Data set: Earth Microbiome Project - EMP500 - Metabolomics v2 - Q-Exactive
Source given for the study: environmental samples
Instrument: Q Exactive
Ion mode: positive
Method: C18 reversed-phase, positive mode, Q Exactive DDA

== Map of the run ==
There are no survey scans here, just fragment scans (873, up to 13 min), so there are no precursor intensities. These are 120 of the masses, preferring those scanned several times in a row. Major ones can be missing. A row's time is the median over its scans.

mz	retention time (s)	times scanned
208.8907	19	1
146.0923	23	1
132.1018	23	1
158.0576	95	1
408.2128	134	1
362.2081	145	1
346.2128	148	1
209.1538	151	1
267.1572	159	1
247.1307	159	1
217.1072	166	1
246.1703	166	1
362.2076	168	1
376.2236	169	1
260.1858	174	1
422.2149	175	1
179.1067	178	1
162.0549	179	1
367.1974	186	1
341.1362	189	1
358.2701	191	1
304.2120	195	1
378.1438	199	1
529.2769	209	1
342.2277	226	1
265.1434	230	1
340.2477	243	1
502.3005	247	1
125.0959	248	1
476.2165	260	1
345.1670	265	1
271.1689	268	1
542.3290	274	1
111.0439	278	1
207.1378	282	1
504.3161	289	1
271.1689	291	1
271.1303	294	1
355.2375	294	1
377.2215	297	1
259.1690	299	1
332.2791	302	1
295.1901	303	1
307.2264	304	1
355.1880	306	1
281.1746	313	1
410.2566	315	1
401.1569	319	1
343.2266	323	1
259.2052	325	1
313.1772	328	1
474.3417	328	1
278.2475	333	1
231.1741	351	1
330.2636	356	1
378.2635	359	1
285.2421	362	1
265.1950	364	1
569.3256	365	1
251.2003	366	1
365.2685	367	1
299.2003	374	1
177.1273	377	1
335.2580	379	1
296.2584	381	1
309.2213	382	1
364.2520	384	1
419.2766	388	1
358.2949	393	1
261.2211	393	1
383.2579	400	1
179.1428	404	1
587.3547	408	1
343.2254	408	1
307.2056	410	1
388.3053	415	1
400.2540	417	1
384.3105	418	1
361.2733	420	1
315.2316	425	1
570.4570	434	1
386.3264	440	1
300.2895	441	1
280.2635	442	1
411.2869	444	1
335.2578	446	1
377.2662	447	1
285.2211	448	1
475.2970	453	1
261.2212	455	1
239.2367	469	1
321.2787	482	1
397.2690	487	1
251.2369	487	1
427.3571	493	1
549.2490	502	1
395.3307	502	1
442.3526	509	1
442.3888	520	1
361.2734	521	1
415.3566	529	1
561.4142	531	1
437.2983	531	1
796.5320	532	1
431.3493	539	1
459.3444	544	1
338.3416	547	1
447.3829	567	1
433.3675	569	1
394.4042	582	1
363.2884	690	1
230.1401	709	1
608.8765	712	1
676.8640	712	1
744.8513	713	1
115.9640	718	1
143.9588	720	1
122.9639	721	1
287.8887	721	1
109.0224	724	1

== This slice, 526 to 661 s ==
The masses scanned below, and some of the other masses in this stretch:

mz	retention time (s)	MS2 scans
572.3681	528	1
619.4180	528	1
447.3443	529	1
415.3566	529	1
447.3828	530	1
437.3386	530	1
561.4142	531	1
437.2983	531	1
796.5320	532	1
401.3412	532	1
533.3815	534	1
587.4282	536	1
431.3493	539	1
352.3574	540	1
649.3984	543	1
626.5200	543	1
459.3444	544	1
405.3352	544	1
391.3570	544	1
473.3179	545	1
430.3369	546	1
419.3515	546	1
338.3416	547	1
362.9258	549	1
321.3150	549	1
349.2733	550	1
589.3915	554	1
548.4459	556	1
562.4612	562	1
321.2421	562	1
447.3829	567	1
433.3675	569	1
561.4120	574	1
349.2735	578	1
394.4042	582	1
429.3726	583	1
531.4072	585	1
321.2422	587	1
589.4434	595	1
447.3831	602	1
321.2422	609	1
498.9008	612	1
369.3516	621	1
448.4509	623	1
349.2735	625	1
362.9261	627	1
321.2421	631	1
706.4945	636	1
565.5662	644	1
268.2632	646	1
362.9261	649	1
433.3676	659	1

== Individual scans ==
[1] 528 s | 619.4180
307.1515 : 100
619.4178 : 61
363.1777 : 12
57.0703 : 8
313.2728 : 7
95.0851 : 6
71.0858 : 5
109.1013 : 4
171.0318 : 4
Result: Best ion formula, uncertain: C34H60NaO8+. Estimated probability 0.71.
Peaks: m/z 57.0703 C4H9+; m/z 71.0858 C5H11+; m/z 95.0851 C7H11+; m/z 109.1013 C8H13+; m/z 307.1515 C15H24NaO5+; m/z 313.2728 C19H37O3+; m/z 363.1777 C18H28NaO6+; m/z 619.4178 C34H60NaO8+ precursor

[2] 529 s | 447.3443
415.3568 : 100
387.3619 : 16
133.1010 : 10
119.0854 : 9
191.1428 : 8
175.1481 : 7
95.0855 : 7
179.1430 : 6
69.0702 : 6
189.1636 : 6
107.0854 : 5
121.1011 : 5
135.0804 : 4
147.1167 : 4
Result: Best ion formula, uncertain: C26H48NaO4+. This ion alone may not settle the call.

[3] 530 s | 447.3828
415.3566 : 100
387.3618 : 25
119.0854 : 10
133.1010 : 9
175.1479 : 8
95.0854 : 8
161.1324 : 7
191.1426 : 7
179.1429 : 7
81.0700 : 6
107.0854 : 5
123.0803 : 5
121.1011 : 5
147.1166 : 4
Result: The ion is C29H51O3+. Estimated probability 0.99.
Peaks: m/z 81.0700 C6H9+; m/z 95.0854 C7H11+; m/z 107.0854 C8H11+; m/z 119.0854 C9H11+; m/z 121.1011 C9H13+; m/z 123.0803 C8H11O+; m/z 133.1010 C10H13+; m/z 147.1166 C11H15+; m/z 161.1324 C12H17+; m/z 175.1479 C13H19+; m/z 179.1429 C12H19O+; m/z 191.1426 C13H19O+; m/z 387.3618 C27H47O+ loss of C2H4O2; m/z 415.3566 C28H47O2+ loss of CH4O

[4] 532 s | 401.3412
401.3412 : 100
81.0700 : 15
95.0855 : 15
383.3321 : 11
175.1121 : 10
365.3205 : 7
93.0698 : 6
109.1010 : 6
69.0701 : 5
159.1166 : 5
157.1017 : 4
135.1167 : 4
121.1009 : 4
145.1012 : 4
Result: C27H45O2+; most likely C27H44O2 as [M+H]+. No structure assigned. Estimated probability 0.90. Class: Steroids and steroid derivatives.
Peaks: m/z 69.0701 C5H9+; m/z 81.0700 C6H9+; m/z 93.0698 C7H9+; m/z 95.0855 C7H11+; m/z 109.1010 C8H13+; m/z 121.1009 C9H13+; m/z 135.1167 C10H15+; m/z 145.1012 C11H13+; m/z 157.1017 C12H13+; m/z 159.1166 C12H15+; m/z 175.1121 C12H15O+; m/z 365.3205 C27H41+ loss of 2 H2O; m/z 401.3412 C27H45O2+ precursor

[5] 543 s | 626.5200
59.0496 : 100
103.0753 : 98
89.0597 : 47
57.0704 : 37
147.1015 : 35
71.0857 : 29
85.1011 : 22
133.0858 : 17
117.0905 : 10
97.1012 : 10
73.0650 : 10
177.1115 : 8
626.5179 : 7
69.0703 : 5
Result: C33H72NO9+; most likely C33H68O9 as [M+NH4]+. No structure assigned. Estimated probability 0.98. Class: Organooxygen compounds.
Peaks: m/z 57.0704 C4H9+; m/z 59.0496 C3H7O+; m/z 69.0703 C5H9+; m/z 71.0857 C5H11+; m/z 73.0650 C4H9O+; m/z 85.1011 C6H13+; m/z 97.1012 C7H13+; m/z 103.0753 C5H11O2+; m/z 117.0905 C6H13O2+; m/z 147.1015 C7H15O3+; m/z 626.5179 C33H72NO9+ precursor

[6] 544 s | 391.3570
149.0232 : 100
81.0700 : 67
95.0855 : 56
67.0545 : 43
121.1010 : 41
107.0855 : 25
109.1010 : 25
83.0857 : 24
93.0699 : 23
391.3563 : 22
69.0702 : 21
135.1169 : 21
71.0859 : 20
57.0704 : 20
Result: The ion is C26H47O2+. Estimated probability 0.98. Class: Fatty Acyls.
Peaks: m/z 57.0704 C4H9+; m/z 67.0545 C5H7+; m/z 69.0702 C5H9+; m/z 71.0859 C5H11+; m/z 81.0700 C6H9+; m/z 83.0857 C6H11+; m/z 93.0699 C7H9+; m/z 95.0855 C7H11+; m/z 107.0855 C8H11+; m/z 109.1010 C8H13+; m/z 121.1010 C9H13+; m/z 135.1169 C10H15+; m/z 391.3563 C26H47O2+ precursor

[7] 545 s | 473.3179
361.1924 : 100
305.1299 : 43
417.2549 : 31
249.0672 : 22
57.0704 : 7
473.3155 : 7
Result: C29H46O3P+; most likely C29H45O3P as [M+H]+. No structure assigned. Estimated probability 0.92. Class: Benzene and substituted derivatives.
Structure candidates for C29H45O3P [M+H]+, most likely first: CC(C)(C)c1ccc(OP(C)(=O)Oc2ccc(C(C)(C)C)cc2C(C)(C)C)c(C(C)(C)C)c1 0.25; bis(2,4-ditert-butylphenyl) methyl phosphite, COP(Oc1ccc(C(C)(C)C)cc1C(C)(C)C)Oc1ccc(C(C)(C)C)cc1C(C)(C)C 0.14; Cc1cc(C(C)(C)C)c(OP(O)Oc2ccc(C(C)(C)C)cc2C(C)(C)C)c(C(C)(C)C)c1 0.11; other 0.50
Peaks: m/z 57.0704 C4H9+; m/z 249.0672 C13H14O3P+; m/z 305.1299 C17H22O3P+ loss of C12H24; m/z 361.1924 C21H30O3P+ loss of C8H16; m/z 417.2549 C25H38O3P+ loss of C4H8; m/z 473.3155 C29H46O3P+ precursor

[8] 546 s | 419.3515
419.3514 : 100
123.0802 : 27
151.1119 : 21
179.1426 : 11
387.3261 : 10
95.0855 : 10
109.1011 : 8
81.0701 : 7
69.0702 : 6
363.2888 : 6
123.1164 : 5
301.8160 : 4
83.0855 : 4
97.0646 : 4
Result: Best ion formula, uncertain: C27H47O3+. Estimated probability 0.78.
Peaks: m/z 69.0702 C5H9+; m/z 81.0701 C6H9+; m/z 83.0855 C6H11+; m/z 95.0855 C7H11+; m/z 97.0646 C6H9O+; m/z 109.1011 C8H13+; m/z 123.0802 C8H11O+; m/z 123.1164 C9H15+; m/z 151.1119 C10H15O+; m/z 179.1426 C12H19O+; m/z 363.2888 C23H39O3+ loss of C4H8; m/z 387.3261 C26H43O2+ loss of CH4O; m/z 419.3514 C27H47O3+ precursor

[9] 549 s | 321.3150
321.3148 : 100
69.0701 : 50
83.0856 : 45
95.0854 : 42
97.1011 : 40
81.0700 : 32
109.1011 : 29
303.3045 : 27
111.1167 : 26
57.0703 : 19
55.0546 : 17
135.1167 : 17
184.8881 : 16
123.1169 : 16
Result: The ion is C22H41O+. Estimated probability 1.00. Class: Fatty Acyls.
Peaks: m/z 55.0546 C4H7+; m/z 57.0703 C4H9+; m/z 69.0701 C5H9+; m/z 81.0700 C6H9+; m/z 83.0856 C6H11+; m/z 95.0854 C7H11+; m/z 97.1011 C7H13+; m/z 109.1011 C8H13+; m/z 111.1167 C8H15+; m/z 123.1169 C9H15+ loss of C13H26O; m/z 135.1167 C10H15+ loss of C12H26O; m/z 303.3045 C22H39+ loss of H2O; m/z 321.3148 C22H41O+ precursor

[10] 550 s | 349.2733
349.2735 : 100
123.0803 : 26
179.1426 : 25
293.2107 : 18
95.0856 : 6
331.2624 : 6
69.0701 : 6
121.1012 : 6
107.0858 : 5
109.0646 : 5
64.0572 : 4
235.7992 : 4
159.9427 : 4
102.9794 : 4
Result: The ion is C22H37O3+. Estimated probability 0.99.
Peaks: m/z 69.0701 C5H9+; m/z 95.0856 C7H11+; m/z 107.0858 C8H11+; m/z 109.0646 C7H9O+; m/z 121.1012 C9H13+; m/z 123.0803 C8H11O+; m/z 179.1426 C12H19O+ loss of C10H18O2; m/z 293.2107 C18H29O3+ loss of C4H8; m/z 331.2624 C22H35O2+ loss of H2O; m/z 349.2735 C22H37O3+ precursor

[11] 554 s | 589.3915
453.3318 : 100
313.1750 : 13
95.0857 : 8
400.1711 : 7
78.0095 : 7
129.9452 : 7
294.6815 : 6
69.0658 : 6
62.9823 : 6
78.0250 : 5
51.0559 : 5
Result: Low-mass fragments fit 95.0857 C7H11+. Formula: undetermined. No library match.

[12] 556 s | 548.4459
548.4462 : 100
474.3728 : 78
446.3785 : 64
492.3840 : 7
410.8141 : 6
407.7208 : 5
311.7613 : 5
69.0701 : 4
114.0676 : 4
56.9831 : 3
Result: Best ion formula, uncertain: C37H58NO2+. Estimated probability 0.65.
Peaks: m/z 69.0701 C5H9+; m/z 446.3785 C32H48N+ loss of C5H10O2; m/z 474.3728 C33H48NO+ loss of C4H10O; m/z 492.3840 C33H50NO2+ loss of C4H8; m/z 548.4462 C37H58NO2+ precursor

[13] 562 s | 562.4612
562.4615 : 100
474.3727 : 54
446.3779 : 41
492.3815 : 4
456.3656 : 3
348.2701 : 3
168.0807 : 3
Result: Candidate ion formulas, none certain: C38H60NO2+, score 0.72. Top candidate: [M+H]+ of C38H59NO2. Assuming C38H60NO2+: fragments: 474.3727 C33H48NO+, 446.3779 C32H48N+, 168.0807 C12H10N+. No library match.

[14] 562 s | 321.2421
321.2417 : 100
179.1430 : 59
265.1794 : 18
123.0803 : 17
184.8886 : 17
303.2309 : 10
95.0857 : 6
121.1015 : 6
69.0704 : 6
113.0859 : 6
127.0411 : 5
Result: The ion is C20H33O3+. Estimated probability 1.00.
Peaks: m/z 69.0704 C5H9+; m/z 95.0857 C7H11+; m/z 121.1015 C9H13+; m/z 123.0803 C8H11O+ loss of C12H22O2; m/z 179.1430 C12H19O+ loss of C8H14O2; m/z 265.1794 C16H25O3+ loss of C4H8; m/z 303.2309 C20H31O2+ loss of H2O; m/z 321.2417 C20H33O3+ precursor

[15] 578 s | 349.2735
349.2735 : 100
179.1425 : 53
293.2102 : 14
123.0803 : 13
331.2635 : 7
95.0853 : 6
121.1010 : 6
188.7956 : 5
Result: The ion is C22H37O3+. Estimated probability 0.99.
Peaks: m/z 95.0853 C7H11+; m/z 121.1010 C9H13+; m/z 123.0803 C8H11O+; m/z 179.1425 C12H19O+ loss of C10H18O2; m/z 293.2102 C18H29O3+ loss of C4H8; m/z 331.2635 C22H35O2+ loss of H2O; m/z 349.2735 C22H37O3+ precursor

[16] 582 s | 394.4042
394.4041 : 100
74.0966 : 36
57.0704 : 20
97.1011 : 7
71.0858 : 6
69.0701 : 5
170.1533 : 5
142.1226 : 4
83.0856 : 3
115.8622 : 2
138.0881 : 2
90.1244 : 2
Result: C26H52NO+; most likely C26H51NO as [M+H]+. No structure assigned. Estimated probability 0.97. Class: Fatty Acyls.
Structure candidates for C26H51NO [M+H]+, most likely first: N-butyldocos-13-enamide, CCCCCCCCC=CCCCCCCCCCCCC(=O)NCCCC 0.46; other 0.54
Peaks: m/z 57.0704 C4H9+; m/z 69.0701 C5H9+; m/z 71.0858 C5H11+; m/z 74.0966 C4H12N+; m/z 83.0856 C6H11+; m/z 97.1011 C7H13+; m/z 142.1226 C8H16NO+; m/z 170.1533 C10H20NO+; m/z 394.4041 C26H52NO+ precursor

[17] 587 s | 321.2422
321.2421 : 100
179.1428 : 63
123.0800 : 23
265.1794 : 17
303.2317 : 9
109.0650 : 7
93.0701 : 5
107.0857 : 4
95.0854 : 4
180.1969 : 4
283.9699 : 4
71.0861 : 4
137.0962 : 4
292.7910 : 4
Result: The ion is C20H33O3+. Estimated probability 1.00.
Peaks: m/z 71.0861 C5H11+; m/z 93.0701 C7H9+; m/z 95.0854 C7H11+; m/z 107.0857 C8H11+; m/z 109.0650 C7H9O+; m/z 123.0800 C8H11O+ loss of C12H22O2; m/z 137.0962 C9H13O+ loss of C11H20O2; m/z 179.1428 C12H19O+ loss of C8H14O2; m/z 265.1794 C16H25O3+ loss of C4H8; m/z 303.2317 C20H31O2+ loss of H2O; m/z 321.2421 C20H33O3+ precursor

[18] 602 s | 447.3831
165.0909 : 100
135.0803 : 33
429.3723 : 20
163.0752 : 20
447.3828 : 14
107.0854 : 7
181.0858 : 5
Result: The ion is C29H51O3+. Estimated probability 1.00. Class: Prenol lipids.
Peaks: m/z 107.0854 C8H11+; m/z 135.0803 C9H11O+; m/z 163.0752 C10H11O2+; m/z 165.0909 C10H13O2+; m/z 181.0858 C10H13O3+; m/z 429.3723 C29H49O2+ loss of H2O; m/z 447.3828 C29H51O3+ precursor

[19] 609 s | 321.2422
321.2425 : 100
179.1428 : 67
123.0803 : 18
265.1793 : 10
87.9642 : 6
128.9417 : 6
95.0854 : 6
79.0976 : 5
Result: The ion is C20H33O3+. Estimated probability 1.00.
Peaks: m/z 95.0854 C7H11+; m/z 123.0803 C8H11O+ loss of C12H22O2; m/z 179.1428 C12H19O+ loss of C8H14O2; m/z 265.1793 C16H25O3+ loss of C4H8; m/z 321.2425 C20H33O3+ precursor

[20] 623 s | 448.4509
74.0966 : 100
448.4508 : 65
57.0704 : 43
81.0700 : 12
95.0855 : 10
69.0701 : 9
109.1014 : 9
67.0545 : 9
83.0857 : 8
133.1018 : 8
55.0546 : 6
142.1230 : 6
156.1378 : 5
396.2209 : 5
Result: Best ion formula, uncertain: C30H58NO+. Estimated probability 0.62.
Structure candidates for C30H57NO [M+H]+, most likely first: N-dodecyloctadeca-9,12-dienamide, CCCCCC=CCC=CCCCCCCCC(=O)NCCCCCCCCCCCC 0.29; other 0.71
Peaks: m/z 55.0546 C4H7+; m/z 57.0704 C4H9+; m/z 67.0545 C5H7+; m/z 69.0701 C5H9+; m/z 74.0966 C4H12N+; m/z 81.0700 C6H9+; m/z 83.0857 C6H11+; m/z 95.0855 C7H11+; m/z 109.1014 C8H13+; m/z 133.1018 C10H13+; m/z 142.1230 C8H16NO+; m/z 156.1378 C9H18NO+; m/z 448.4508 C30H58NO+ precursor

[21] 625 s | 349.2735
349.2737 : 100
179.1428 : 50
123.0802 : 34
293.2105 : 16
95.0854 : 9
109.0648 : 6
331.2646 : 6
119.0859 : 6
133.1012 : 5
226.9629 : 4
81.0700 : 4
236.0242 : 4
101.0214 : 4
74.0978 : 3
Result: The ion is C22H37O3+. Estimated probability 0.97.
Peaks: m/z 81.0700 C6H9+; m/z 95.0854 C7H11+; m/z 109.0648 C7H9O+; m/z 119.0859 C9H11+; m/z 123.0802 C8H11O+; m/z 133.1012 C10H13+; m/z 179.1428 C12H19O+ loss of C10H18O2; m/z 293.2105 C18H29O3+ loss of C4H8; m/z 349.2737 C22H37O3+ precursor

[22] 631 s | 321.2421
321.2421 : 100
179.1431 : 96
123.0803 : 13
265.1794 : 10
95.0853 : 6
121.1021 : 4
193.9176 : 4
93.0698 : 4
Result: The ion is C20H33O3+. Estimated probability 1.00.
Peaks: m/z 93.0698 C7H9+; m/z 95.0853 C7H11+; m/z 123.0803 C8H11O+ loss of C12H22O2; m/z 179.1431 C12H19O+ loss of C8H14O2; m/z 265.1794 C16H25O3+ loss of C4H8; m/z 321.2421 C20H33O3+ precursor

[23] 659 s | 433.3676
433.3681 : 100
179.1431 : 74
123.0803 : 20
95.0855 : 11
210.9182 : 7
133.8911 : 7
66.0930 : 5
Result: Candidate ion formulas, none certain: C28H49O3+, score 0.77. Top candidate: [M+H]+ of C28H48O3. Assuming C28H49O3+: peaks explained: 179.1431 C12H19O+, 123.0803 C8H11O+, 95.0855 C7H11+. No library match.

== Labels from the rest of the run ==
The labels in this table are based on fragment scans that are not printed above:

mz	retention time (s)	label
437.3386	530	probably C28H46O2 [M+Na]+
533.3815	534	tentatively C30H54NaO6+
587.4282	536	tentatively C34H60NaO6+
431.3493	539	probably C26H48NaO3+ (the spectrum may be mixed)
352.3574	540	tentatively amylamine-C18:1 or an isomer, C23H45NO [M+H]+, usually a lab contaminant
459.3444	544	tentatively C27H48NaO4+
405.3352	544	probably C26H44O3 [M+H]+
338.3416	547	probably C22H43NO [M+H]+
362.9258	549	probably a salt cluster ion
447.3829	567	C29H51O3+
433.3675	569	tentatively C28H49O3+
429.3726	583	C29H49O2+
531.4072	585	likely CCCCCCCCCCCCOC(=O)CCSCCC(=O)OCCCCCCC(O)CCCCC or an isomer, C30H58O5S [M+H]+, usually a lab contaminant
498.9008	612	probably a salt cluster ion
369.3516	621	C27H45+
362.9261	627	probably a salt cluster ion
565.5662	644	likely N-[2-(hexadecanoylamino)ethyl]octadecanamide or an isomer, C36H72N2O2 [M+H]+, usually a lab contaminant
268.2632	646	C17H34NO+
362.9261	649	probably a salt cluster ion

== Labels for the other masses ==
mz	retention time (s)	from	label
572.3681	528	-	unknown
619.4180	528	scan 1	tentatively C34H60NaO8+
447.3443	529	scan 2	tentatively C26H48NaO4+
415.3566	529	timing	probably [M+H]+ of the molecule that gives 437.3386 (C28H46O2)
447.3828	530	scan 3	C29H51O3+
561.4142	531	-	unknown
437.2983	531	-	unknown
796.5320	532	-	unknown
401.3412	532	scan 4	probably C27H44O2 [M+H]+
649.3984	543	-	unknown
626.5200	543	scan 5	probably C33H68O9 [M+NH4]+
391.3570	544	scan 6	C26H47O2+
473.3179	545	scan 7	probably C29H45O3P [M+H]+
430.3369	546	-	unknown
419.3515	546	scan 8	tentatively C27H47O3+
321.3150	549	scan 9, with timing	probably [M+H-NH3]+ of the molecule that gives 338.3416 (C22H43NO)
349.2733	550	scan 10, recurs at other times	C22H37O3+ (perhaps background, or a peak's tail)
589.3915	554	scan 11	unknown
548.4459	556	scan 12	tentatively C37H58NO2+
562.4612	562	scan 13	unknown
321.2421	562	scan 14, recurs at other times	C20H33O3+ (perhaps background, or a peak's tail)
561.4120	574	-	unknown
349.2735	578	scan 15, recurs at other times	C22H37O3+ (perhaps background, or a peak's tail)
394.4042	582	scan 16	probably C26H51NO [M+H]+
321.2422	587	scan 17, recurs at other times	C20H33O3+ (perhaps background, or a peak's tail)
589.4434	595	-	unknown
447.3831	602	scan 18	C29H51O3+
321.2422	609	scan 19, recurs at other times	C20H33O3+ (perhaps background, or a peak's tail)
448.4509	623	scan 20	tentatively C30H58NO+
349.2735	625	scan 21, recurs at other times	C22H37O3+ (perhaps background, or a peak's tail)
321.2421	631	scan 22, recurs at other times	C20H33O3+ (perhaps background, or a peak's tail)
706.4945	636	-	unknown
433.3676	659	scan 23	unknown

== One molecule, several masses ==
- At 530 s, 2 masses probably come from one molecule, C28H46O2: 437.3386 [M+Na]+ and 415.3566 [M+H]+.
- At 547 s, 2 masses probably come from one molecule, C22H43NO: 338.3416 [M+H]+ and 321.3150 [M+H-NH3]+.